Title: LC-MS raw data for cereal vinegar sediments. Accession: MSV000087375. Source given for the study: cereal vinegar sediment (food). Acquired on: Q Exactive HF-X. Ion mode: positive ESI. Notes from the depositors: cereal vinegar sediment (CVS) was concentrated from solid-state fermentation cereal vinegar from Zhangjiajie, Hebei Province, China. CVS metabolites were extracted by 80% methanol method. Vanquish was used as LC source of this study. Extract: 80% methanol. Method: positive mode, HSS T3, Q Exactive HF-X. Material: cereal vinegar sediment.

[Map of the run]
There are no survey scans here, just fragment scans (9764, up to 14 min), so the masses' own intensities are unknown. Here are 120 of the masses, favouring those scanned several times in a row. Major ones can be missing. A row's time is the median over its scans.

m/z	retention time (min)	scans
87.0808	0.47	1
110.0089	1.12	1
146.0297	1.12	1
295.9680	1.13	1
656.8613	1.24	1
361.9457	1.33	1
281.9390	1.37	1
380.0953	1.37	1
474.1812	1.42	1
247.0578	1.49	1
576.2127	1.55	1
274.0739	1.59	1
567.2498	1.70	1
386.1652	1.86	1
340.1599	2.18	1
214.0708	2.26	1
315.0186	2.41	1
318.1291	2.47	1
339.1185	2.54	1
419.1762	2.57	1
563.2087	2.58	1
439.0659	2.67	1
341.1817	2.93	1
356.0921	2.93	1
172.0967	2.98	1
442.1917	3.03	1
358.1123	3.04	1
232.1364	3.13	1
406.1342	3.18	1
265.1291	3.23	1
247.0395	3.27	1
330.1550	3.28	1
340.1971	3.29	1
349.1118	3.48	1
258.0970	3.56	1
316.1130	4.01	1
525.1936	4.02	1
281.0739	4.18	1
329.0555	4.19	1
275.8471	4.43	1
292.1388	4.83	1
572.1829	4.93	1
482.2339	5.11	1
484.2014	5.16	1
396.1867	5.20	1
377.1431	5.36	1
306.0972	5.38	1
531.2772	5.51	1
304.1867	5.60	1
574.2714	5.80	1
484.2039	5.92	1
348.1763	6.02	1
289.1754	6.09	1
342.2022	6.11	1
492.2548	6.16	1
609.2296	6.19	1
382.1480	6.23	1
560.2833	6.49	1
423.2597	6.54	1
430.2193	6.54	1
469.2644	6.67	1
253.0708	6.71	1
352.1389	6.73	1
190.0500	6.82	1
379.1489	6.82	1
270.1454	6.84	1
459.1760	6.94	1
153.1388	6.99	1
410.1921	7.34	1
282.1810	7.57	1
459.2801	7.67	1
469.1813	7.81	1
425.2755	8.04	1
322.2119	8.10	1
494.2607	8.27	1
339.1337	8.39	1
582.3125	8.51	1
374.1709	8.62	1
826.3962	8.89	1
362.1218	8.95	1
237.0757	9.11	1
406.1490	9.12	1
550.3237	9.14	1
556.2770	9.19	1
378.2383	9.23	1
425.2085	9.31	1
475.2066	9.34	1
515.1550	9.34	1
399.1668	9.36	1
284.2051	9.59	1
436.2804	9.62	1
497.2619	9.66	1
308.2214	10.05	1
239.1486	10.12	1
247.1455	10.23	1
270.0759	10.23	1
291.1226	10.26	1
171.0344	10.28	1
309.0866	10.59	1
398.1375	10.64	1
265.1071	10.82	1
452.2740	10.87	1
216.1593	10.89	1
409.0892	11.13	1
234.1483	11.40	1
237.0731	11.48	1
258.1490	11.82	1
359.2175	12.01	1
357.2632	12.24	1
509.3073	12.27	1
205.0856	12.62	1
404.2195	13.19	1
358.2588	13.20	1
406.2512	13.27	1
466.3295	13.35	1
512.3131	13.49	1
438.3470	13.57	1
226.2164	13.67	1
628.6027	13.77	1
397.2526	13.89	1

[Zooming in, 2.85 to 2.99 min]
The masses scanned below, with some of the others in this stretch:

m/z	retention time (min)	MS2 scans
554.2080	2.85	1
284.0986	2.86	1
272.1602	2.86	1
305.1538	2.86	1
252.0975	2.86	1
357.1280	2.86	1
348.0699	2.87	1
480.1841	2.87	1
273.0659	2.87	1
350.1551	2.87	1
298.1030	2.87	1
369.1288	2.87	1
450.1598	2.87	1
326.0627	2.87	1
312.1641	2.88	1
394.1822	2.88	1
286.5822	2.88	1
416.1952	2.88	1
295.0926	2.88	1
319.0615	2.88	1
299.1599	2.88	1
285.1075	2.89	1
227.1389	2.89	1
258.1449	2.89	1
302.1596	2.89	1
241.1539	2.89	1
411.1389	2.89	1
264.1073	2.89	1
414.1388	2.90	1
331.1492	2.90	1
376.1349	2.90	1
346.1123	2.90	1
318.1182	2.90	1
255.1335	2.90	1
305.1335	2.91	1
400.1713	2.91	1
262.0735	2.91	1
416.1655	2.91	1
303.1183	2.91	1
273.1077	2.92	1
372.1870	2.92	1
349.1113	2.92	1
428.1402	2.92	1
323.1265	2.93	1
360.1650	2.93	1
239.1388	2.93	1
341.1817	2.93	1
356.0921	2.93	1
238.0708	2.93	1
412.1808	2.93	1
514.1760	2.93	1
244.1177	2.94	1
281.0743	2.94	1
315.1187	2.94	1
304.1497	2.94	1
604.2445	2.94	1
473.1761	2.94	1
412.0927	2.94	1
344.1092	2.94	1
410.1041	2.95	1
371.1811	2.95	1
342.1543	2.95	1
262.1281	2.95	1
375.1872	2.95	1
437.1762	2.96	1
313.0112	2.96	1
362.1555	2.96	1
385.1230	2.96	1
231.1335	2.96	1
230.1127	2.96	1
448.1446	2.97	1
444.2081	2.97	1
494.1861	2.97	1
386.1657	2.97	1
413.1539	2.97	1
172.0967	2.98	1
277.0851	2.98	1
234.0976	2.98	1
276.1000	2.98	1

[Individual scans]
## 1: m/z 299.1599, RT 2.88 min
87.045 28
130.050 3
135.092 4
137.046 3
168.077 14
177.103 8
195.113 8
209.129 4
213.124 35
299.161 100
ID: Tentative composition C14H23N2O5+.
Fragment ions:
- 299.161 precursor
- 213.124 C10H17N2O3+ (loss of C4H6O2)
- 209.129 C11H17N2O2+ (loss of C3H6O3)
- 195.113 C10H15N2O2+
- 177.103 C10H13N2O+
- 135.092 C8H11N2+
- 130.050 C5H8NO3+
- 87.045 C4H7O2+

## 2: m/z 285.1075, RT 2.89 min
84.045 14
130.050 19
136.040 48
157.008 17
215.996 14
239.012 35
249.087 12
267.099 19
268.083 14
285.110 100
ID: Tentative composition C12H17N2O6+.
Fragment ions:
- 285.110 precursor
- 268.083 C12H14NO6+ (loss of NH3)
- 267.099 C12H15N2O5+ (loss of H2O)
- 136.040 C7H6NO2+
- 130.050 C5H8NO3+
- 84.045 C4H6NO+

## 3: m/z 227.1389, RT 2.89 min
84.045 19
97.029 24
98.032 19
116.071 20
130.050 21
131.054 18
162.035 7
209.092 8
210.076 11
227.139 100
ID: Tentative composition C11H19N2O3+. Another ion of the same compound would help confirm this.
Fragment ions:
- 227.139 precursor
- 130.050 C5H8NO3+ (loss of C6H11N)
- 116.071 C5H10NO2+
- 97.029 C5H5O2+
- 84.045 C4H6NO+

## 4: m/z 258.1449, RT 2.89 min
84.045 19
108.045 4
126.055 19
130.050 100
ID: Composition C11H20N3O4+; not identified further.
Fragment ions:
- 130.050 C5H8NO3+
- 126.055 C6H8NO2+
- 108.045 C6H6NO+
- 84.045 C4H6NO+

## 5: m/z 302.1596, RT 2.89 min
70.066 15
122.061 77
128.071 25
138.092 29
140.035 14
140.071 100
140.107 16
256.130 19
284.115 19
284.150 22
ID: Likely formula C14H23NO6 ([M+H]+, ion C14H24NO6+).
Fragment ions:
- 284.150 C14H22NO5+ (loss of H2O)
- 140.107 C8H14NO+
- 140.071 C7H10NO2+
- 140.035 C6H6NO3+
- 138.092 C8H12NO+
- 128.071 C6H10NO2+
- 122.061 C7H8NO+
- 70.066 C4H8N+

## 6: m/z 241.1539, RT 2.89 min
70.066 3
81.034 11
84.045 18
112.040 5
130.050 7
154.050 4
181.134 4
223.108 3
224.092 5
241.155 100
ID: Precursor loses C2H4O2 to 181.134. Fragments with one fitting formula: 154.050 C7H8NO3+, 130.050 C5H8NO3+, 112.040 C5H6NO2+, 84.045 C4H6NO+, 81.034 C5H5O+, 70.066 C4H8N+. Possible markers: 84.045 (glutamate or glutamine fragment), 70.066 (proline immonium).

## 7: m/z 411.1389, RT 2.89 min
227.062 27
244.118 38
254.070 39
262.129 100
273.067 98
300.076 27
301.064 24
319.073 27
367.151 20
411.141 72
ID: Precursor loses CO2 to 367.151.

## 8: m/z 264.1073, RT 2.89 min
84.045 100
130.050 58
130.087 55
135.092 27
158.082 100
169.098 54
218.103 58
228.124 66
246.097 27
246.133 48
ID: Likely formula C10H17NO7 ([M+H]+, ion C10H18NO7+).
Fragment ions:
- 218.103 C9H16NO5+ (loss of CH2O2)
- 158.082 C7H12NO3+
- 130.087 C6H12NO2+
- 130.050 C5H8NO3+
- 84.045 C4H6NO+

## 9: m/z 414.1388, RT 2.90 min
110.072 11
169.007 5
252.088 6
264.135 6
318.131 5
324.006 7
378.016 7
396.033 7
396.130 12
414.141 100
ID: Precursor loses H2O to 396.130, C6H10O5 to 252.088. Fragments with one fitting formula: 110.072 C5H8N3+. Possible markers: 110.072 (histidine immonium).

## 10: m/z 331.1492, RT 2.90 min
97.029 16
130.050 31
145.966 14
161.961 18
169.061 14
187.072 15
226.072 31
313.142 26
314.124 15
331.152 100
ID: Precursor loses NH3 to 314.124. Tentative formulas, best first: C14H23N2O7+, score 0.90. Top candidate: [M+H]+ of C14H22N2O7. Under C14H23N2O7+: peaks explained: 314.124 C14H20NO7+, 313.142 C14H21N2O6+, 226.072 C10H12NO5+, 187.072 C7H11N2O4+, 169.061 C7H9N2O3+, 130.050 C5H8NO3+, 97.029 C5H5O2+.

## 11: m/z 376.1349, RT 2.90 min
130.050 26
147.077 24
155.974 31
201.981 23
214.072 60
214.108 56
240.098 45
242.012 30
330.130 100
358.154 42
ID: Tentative composition C14H22N3O9+.
Fragment ions:
- 330.130 C13H20N3O7+ (loss of CH2O2)
- 240.098 C10H14N3O4+
- 214.108 C10H16NO4+
- 214.072 C9H12NO5+
- 147.077 C5H11N2O3+
- 130.050 C5H8NO3+

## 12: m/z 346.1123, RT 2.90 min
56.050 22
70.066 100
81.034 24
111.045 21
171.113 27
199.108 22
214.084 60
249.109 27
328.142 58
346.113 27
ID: Fragments with one fitting formula: 171.113 C8H15N2O2+, 111.045 C6H7O2+, 81.034 C5H5O+, 70.066 C4H8N+. Possible markers: 70.066 (proline immonium).

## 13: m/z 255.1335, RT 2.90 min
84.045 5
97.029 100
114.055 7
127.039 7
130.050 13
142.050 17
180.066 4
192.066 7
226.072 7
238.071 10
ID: Composition C12H19N2O4+; not identified further.
Fragment ions:
- 192.066 C10H10NO3+
- 142.050 C6H8NO3+
- 130.050 C5H8NO3+
- 127.039 C6H7O3+
- 114.055 C5H8NO2+
- 97.029 C5H5O2+
- 84.045 C4H6NO+

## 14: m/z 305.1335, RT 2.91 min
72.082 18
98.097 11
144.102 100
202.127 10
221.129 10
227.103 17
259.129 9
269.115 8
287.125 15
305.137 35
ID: Tentative composition C12H21N2O7+. Another ion of the same compound would help confirm this.
Fragment ions:
- 305.137 precursor
- 287.125 C12H19N2O6+ (loss of H2O)
- 269.115 C12H17N2O5+ (loss of 2 H2O)
- 227.103 C10H15N2O4+ (loss of C2H6O3)
- 144.102 C7H14NO2+
- 98.097 C6H12N+
- 72.082 C4H10N+

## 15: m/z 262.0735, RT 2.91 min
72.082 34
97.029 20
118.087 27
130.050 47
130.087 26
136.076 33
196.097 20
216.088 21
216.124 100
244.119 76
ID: Fragments with one fitting formula: 136.076 C8H10NO+, 130.087 C6H12NO2+, 130.050 C5H8NO3+, 118.087 C5H12NO2+, 97.029 C5H5O2+, 72.082 C4H10N+. Possible markers: 136.076 (tyrosine immonium).

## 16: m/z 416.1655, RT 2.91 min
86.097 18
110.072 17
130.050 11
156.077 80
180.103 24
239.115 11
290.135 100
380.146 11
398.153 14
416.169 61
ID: Tentative composition C17H26N3O9+.
Fragment ions:
- 416.169 precursor
- 380.146 C17H22N3O7+ (loss of 2 H2O)
- 290.135 C11H20N3O6+
- 239.115 C9H19O7+
- 180.103 C10H14NO2+
- 156.077 C6H10N3O2+
- 130.050 C5H8NO3+
- 110.072 C5H8N3+
- 86.097 C5H12N+

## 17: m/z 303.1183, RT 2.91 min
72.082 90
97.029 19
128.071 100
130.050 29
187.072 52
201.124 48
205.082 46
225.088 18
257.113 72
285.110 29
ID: Likely formula C12H18N2O7 ([M+H]+, ion C12H19N2O7+). Class: Carboxylic acids and derivatives.
Fragment ions:
- 285.110 C12H17N2O6+ (loss of H2O)
- 225.088 C10H13N2O4+ (loss of C2H6O3)
- 205.082 C7H13N2O5+ (loss of C5H6O2)
- 201.124 C9H17N2O3+
- 187.072 C7H11N2O4+
- 130.050 C5H8NO3+
- 128.071 C6H10NO2+
- 97.029 C5H5O2+
- 72.082 C4H10N+

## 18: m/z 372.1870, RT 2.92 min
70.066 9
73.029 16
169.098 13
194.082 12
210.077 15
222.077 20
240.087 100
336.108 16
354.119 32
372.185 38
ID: Likely formula C15H25N5O6 ([M+H]+, ion C15H26N5O6+). A better scan would help confirm this.
Ranked candidates for C15H25N5O6 [M+H]+:
- CC(NC(=O)C1CCCN1)C(=O)NCC(=O)NC(CCC(N)=O)C(=O)O (in silico): 14%
- Pro-Gln-Gln, NC(=O)CCC(NC(=O)C(CCC(N)=O)NC(=O)C1CCCN1)C(=O)O: 4%
- other: 82%
Fragment ions:
- 372.185 precursor
- 240.087 C11H14NO5+
- 222.077 C11H12NO4+
- 210.077 C10H12NO4+
- 194.082 C10H12NO3+
- 169.098 C8H13N2O2+
- 73.029 C3H5O2+
- 70.066 C4H8N+

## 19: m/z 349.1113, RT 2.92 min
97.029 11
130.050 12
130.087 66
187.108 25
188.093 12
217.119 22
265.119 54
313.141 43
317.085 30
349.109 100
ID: Fragments with one fitting formula: 130.087 C6H12NO2+, 130.050 C5H8NO3+, 97.029 C5H5O2+.

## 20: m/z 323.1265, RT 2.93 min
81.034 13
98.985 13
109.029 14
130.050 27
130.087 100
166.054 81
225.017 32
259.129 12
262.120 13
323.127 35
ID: Fragments with one fitting formula: 130.087 C6H12NO2+, 130.050 C5H8NO3+, 109.029 C6H5O2+, 81.034 C5H5O+.

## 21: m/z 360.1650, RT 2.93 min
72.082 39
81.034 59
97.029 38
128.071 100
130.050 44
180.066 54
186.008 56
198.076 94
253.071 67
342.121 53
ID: Tentative composition C16H26NO8+.
Fragment ions:
- 198.076 C9H12NO4+
- 180.066 C9H10NO3+
- 130.050 C5H8NO3+
- 128.071 C6H10NO2+
- 97.029 C5H5O2+
- 81.034 C5H5O+
- 72.082 C4H10N+

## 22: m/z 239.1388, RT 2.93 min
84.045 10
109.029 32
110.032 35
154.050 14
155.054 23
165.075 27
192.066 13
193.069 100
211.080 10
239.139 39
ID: Tentative composition C12H19N2O3+. This spectrum alone may not be enough to confirm it.

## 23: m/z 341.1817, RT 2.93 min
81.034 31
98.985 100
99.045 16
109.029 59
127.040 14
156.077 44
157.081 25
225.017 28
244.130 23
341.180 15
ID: Fragments with one fitting formula: 156.077 C6H10N3O2+, 127.040 C6H7O3+, 109.029 C6H5O2+, 99.045 C5H7O2+, 81.034 C5H5O+.

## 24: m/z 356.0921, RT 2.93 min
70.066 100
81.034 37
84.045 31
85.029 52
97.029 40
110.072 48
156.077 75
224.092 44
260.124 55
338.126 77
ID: Fragments with one fitting formula: 156.077 C6H10N3O2+, 110.072 C5H8N3+, 97.029 C5H5O2+, 85.029 C4H5O2+, 84.045 C4H6NO+, 81.034 C5H5O+, 70.066 C4H8N+. Possible markers: 110.072 (histidine immonium), 84.045 (glutamate or glutamine fragment), 70.066 (proline immonium).

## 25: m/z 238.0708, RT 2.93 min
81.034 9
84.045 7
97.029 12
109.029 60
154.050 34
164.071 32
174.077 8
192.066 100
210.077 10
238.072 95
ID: Composition C11H12NO5+; not identified further. Class: Carboxylic acids and derivatives.
Fragment ions:
- 238.072 precursor
- 210.077 C10H12NO4+ (loss of CO)
- 192.066 C10H10NO3+ (loss of CH2O2)
- 164.071 C9H10NO2+ (loss of C2H2O3)
- 154.050 C7H8NO3+ (loss of C4H4O2)
- 109.029 C6H5O2+
- 97.029 C5H5O2+
- 84.045 C4H6NO+
- 81.034 C5H5O+

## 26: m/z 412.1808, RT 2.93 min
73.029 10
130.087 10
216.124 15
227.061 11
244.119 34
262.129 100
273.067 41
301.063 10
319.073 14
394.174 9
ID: Likely formula C16H29NO11 ([M+H]+, ion C16H30NO11+). Class: Carboxylic acids and derivatives.
Fragment ions:
- 394.174 C16H28NO10+ (loss of H2O)
- 262.129 C11H20NO6+
- 244.119 C11H18NO5+
- 216.124 C10H18NO4+
- 130.087 C6H12NO2+
- 73.029 C3H5O2+

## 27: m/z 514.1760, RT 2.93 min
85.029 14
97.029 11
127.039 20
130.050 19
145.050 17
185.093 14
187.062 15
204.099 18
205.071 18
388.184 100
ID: Tentative composition C19H32NO15+.

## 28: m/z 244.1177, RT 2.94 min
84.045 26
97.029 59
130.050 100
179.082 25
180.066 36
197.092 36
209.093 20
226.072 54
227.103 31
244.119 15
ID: Likely formula C11H17NO5 ([M+H]+, ion C11H18NO5+). Class: Carboxylic acids and derivatives.
Fragment ions:
- 244.119 precursor
- 180.066 C9H10NO3+
- 130.050 C5H8NO3+
- 97.029 C5H5O2+
- 84.045 C4H6NO+

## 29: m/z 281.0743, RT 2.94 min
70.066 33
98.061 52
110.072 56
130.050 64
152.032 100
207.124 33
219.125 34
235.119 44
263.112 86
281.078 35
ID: Tentative composition C10H14N2NaO6+.

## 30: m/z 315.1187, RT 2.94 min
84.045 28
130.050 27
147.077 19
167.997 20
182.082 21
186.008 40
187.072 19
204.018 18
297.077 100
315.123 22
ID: Fragments with one fitting formula: 147.077 C5H11N2O3+, 130.050 C5H8NO3+, 84.045 C4H6NO+. Possible markers: 84.045 (glutamate or glutamine fragment).

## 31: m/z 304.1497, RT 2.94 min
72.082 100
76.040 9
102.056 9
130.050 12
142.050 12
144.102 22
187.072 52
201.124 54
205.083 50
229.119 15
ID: Tentatively Val-Glu-Gly, CC(C)C(N)C(=O)NC(CCC(=O)O)C(=O)NCC(=O)O or a related isomer (C12H21N3O6, [M+H]+).
Fragment ions:
- 229.119 C10H17N2O4+ (loss of C2H5NO2)
- 205.083 C7H13N2O5+ (loss of C5H9NO)
- 201.124 C9H17N2O3+
- 187.072 C7H11N2O4+
- 144.102 C7H14NO2+
- 142.050 C6H8NO3+
- 130.050 C5H8NO3+
- 102.056 C4H8NO2+
- 76.040 C2H6NO2+
- 72.082 C4H10N+

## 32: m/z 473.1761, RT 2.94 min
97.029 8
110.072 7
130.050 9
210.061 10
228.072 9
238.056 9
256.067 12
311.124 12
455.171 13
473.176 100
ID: Fragments with one fitting formula: 130.050 C5H8NO3+, 110.072 C5H8N3+, 97.029 C5H5O2+. Possible markers: 110.072 (histidine immonium).

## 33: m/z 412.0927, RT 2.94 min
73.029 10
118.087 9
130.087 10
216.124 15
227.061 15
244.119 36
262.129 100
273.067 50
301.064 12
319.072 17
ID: Fragments with one fitting formula: 130.087 C6H12NO2+, 118.087 C5H12NO2+, 73.029 C3H5O2+.

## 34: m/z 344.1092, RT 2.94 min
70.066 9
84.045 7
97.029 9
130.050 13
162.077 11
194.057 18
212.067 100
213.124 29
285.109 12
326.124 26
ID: Precursor loses C5H8O4 to 212.067. Fragments with one fitting formula: 130.050 C5H8NO3+, 97.029 C5H5O2+, 84.045 C4H6NO+, 70.066 C4H8N+. Tentative formulas, best first: C13H18N3O8+, score 0.13.

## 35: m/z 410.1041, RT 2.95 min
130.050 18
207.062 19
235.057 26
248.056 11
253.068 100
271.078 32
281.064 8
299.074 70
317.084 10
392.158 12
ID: Fragments with one fitting formula: 130.050 C5H8NO3+.

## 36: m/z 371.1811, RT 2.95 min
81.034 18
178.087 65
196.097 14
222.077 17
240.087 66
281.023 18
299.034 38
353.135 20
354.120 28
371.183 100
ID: Fragments with one fitting formula: 81.034 C5H5O+.

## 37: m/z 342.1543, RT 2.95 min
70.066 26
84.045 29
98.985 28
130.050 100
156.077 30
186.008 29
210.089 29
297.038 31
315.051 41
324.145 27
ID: Tentative composition C16H24NO7+.

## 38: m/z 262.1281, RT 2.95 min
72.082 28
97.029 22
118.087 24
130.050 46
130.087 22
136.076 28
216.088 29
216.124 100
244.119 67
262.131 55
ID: Composition C11H20NO6+; not identified further. Class: Carboxylic acids and derivatives.
Ranked candidates for C11H21NO7 [M+H-H2O]+:
- N-(1-Deoxy-1-fructosyl)valine, CC(C)C(NCC1(O)OC(CO)C(O)C1O)C(=O)O: 8%
- CC(C)C(NCC(=O)C(O)C(O)C(O)CO)C(=O)O: 4%
- other: 88%
Fragment ions:
- 262.131 precursor
- 244.119 C11H18NO5+ (loss of H2O)
- 216.124 C10H18NO4+ (loss of CH2O2)
- 216.088 C9H14NO5+ (loss of C2H6O)
- 136.076 C8H10NO+
- 130.087 C6H12NO2+
- 130.050 C5H8NO3+
- 118.087 C5H12NO2+
- 97.029 C5H5O2+
- 72.082 C4H10N+

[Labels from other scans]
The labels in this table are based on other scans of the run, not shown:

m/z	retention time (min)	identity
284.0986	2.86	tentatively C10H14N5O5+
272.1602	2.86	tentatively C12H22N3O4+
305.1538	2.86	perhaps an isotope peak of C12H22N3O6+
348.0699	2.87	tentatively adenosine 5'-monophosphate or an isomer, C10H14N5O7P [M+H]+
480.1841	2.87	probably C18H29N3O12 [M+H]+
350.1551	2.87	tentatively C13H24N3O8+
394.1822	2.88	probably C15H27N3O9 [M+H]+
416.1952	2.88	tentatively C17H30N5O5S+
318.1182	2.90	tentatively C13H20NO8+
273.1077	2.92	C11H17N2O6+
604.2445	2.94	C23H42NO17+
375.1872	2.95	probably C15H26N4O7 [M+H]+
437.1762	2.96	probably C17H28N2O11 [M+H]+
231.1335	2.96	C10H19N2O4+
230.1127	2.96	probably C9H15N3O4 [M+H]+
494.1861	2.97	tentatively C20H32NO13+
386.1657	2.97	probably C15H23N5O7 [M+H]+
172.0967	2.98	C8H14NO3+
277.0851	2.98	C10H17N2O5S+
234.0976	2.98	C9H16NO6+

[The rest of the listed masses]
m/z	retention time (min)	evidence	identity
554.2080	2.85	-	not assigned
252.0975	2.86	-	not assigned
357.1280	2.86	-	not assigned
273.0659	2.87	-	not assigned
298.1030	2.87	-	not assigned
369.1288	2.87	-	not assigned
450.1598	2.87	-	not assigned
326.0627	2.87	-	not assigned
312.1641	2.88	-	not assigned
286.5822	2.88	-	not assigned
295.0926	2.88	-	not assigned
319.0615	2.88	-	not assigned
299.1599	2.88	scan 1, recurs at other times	tentatively C14H23N2O5+ (perhaps background, or a peak's tail)
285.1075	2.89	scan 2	tentatively C12H17N2O6+
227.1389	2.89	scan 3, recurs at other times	tentatively C11H19N2O3+ (perhaps background, or a peak's tail)
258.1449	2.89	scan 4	C11H20N3O4+
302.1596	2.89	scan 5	probably C14H23NO6 [M+H]+
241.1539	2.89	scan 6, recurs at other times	not assigned (perhaps background, or a peak's tail)
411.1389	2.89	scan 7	not assigned
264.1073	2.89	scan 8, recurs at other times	probably C10H17NO7 [M+H]+ (perhaps background, or a peak's tail)
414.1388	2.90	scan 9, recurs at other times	not assigned (perhaps background, or a peak's tail)
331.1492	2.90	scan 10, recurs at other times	not assigned (perhaps background, or a peak's tail)
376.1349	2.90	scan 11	tentatively C14H22N3O9+
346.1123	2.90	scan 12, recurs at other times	not assigned (perhaps background, or a peak's tail)
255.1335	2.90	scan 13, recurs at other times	C12H19N2O4+ (perhaps background, or a peak's tail)
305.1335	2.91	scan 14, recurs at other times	tentatively C12H21N2O7+ (perhaps background, or a peak's tail)
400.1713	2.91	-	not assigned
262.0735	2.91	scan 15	not assigned
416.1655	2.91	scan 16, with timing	tentatively C17H26N3O9+, though it may just be [M+Na]+ of the molecule that gives 394.1822 (C15H27N3O9)
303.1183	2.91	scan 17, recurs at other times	probably C12H18N2O7 [M+H]+ (perhaps background, or a peak's tail)
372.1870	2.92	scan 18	probably C15H25N5O6 [M+H]+
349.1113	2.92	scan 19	not assigned
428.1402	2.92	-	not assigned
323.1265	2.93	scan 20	not assigned
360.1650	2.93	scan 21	tentatively C16H26NO8+
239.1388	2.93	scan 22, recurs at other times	tentatively C12H19N2O3+ (perhaps background, or a peak's tail)
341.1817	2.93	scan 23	not assigned
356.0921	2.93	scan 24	not assigned
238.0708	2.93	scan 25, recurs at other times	C11H12NO5+ (perhaps background, or a peak's tail)
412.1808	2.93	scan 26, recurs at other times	probably C16H29NO11 [M+H]+ (perhaps background, or a peak's tail)
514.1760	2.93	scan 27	tentatively C19H32NO15+
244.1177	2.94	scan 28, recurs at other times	probably C11H17NO5 [M+H]+ (perhaps background, or a peak's tail)
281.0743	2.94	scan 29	tentatively C10H14N2NaO6+
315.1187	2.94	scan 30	not assigned
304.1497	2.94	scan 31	tentatively Val-Glu-Gly or an isomer, C12H21N3O6 [M+H]+
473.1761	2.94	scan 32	not assigned
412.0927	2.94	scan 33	not assigned
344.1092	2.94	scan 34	not assigned
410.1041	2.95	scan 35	not assigned
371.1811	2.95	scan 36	not assigned
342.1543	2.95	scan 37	tentatively C16H24NO7+
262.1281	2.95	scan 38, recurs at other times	C11H20NO6+ (perhaps background, or a peak's tail)
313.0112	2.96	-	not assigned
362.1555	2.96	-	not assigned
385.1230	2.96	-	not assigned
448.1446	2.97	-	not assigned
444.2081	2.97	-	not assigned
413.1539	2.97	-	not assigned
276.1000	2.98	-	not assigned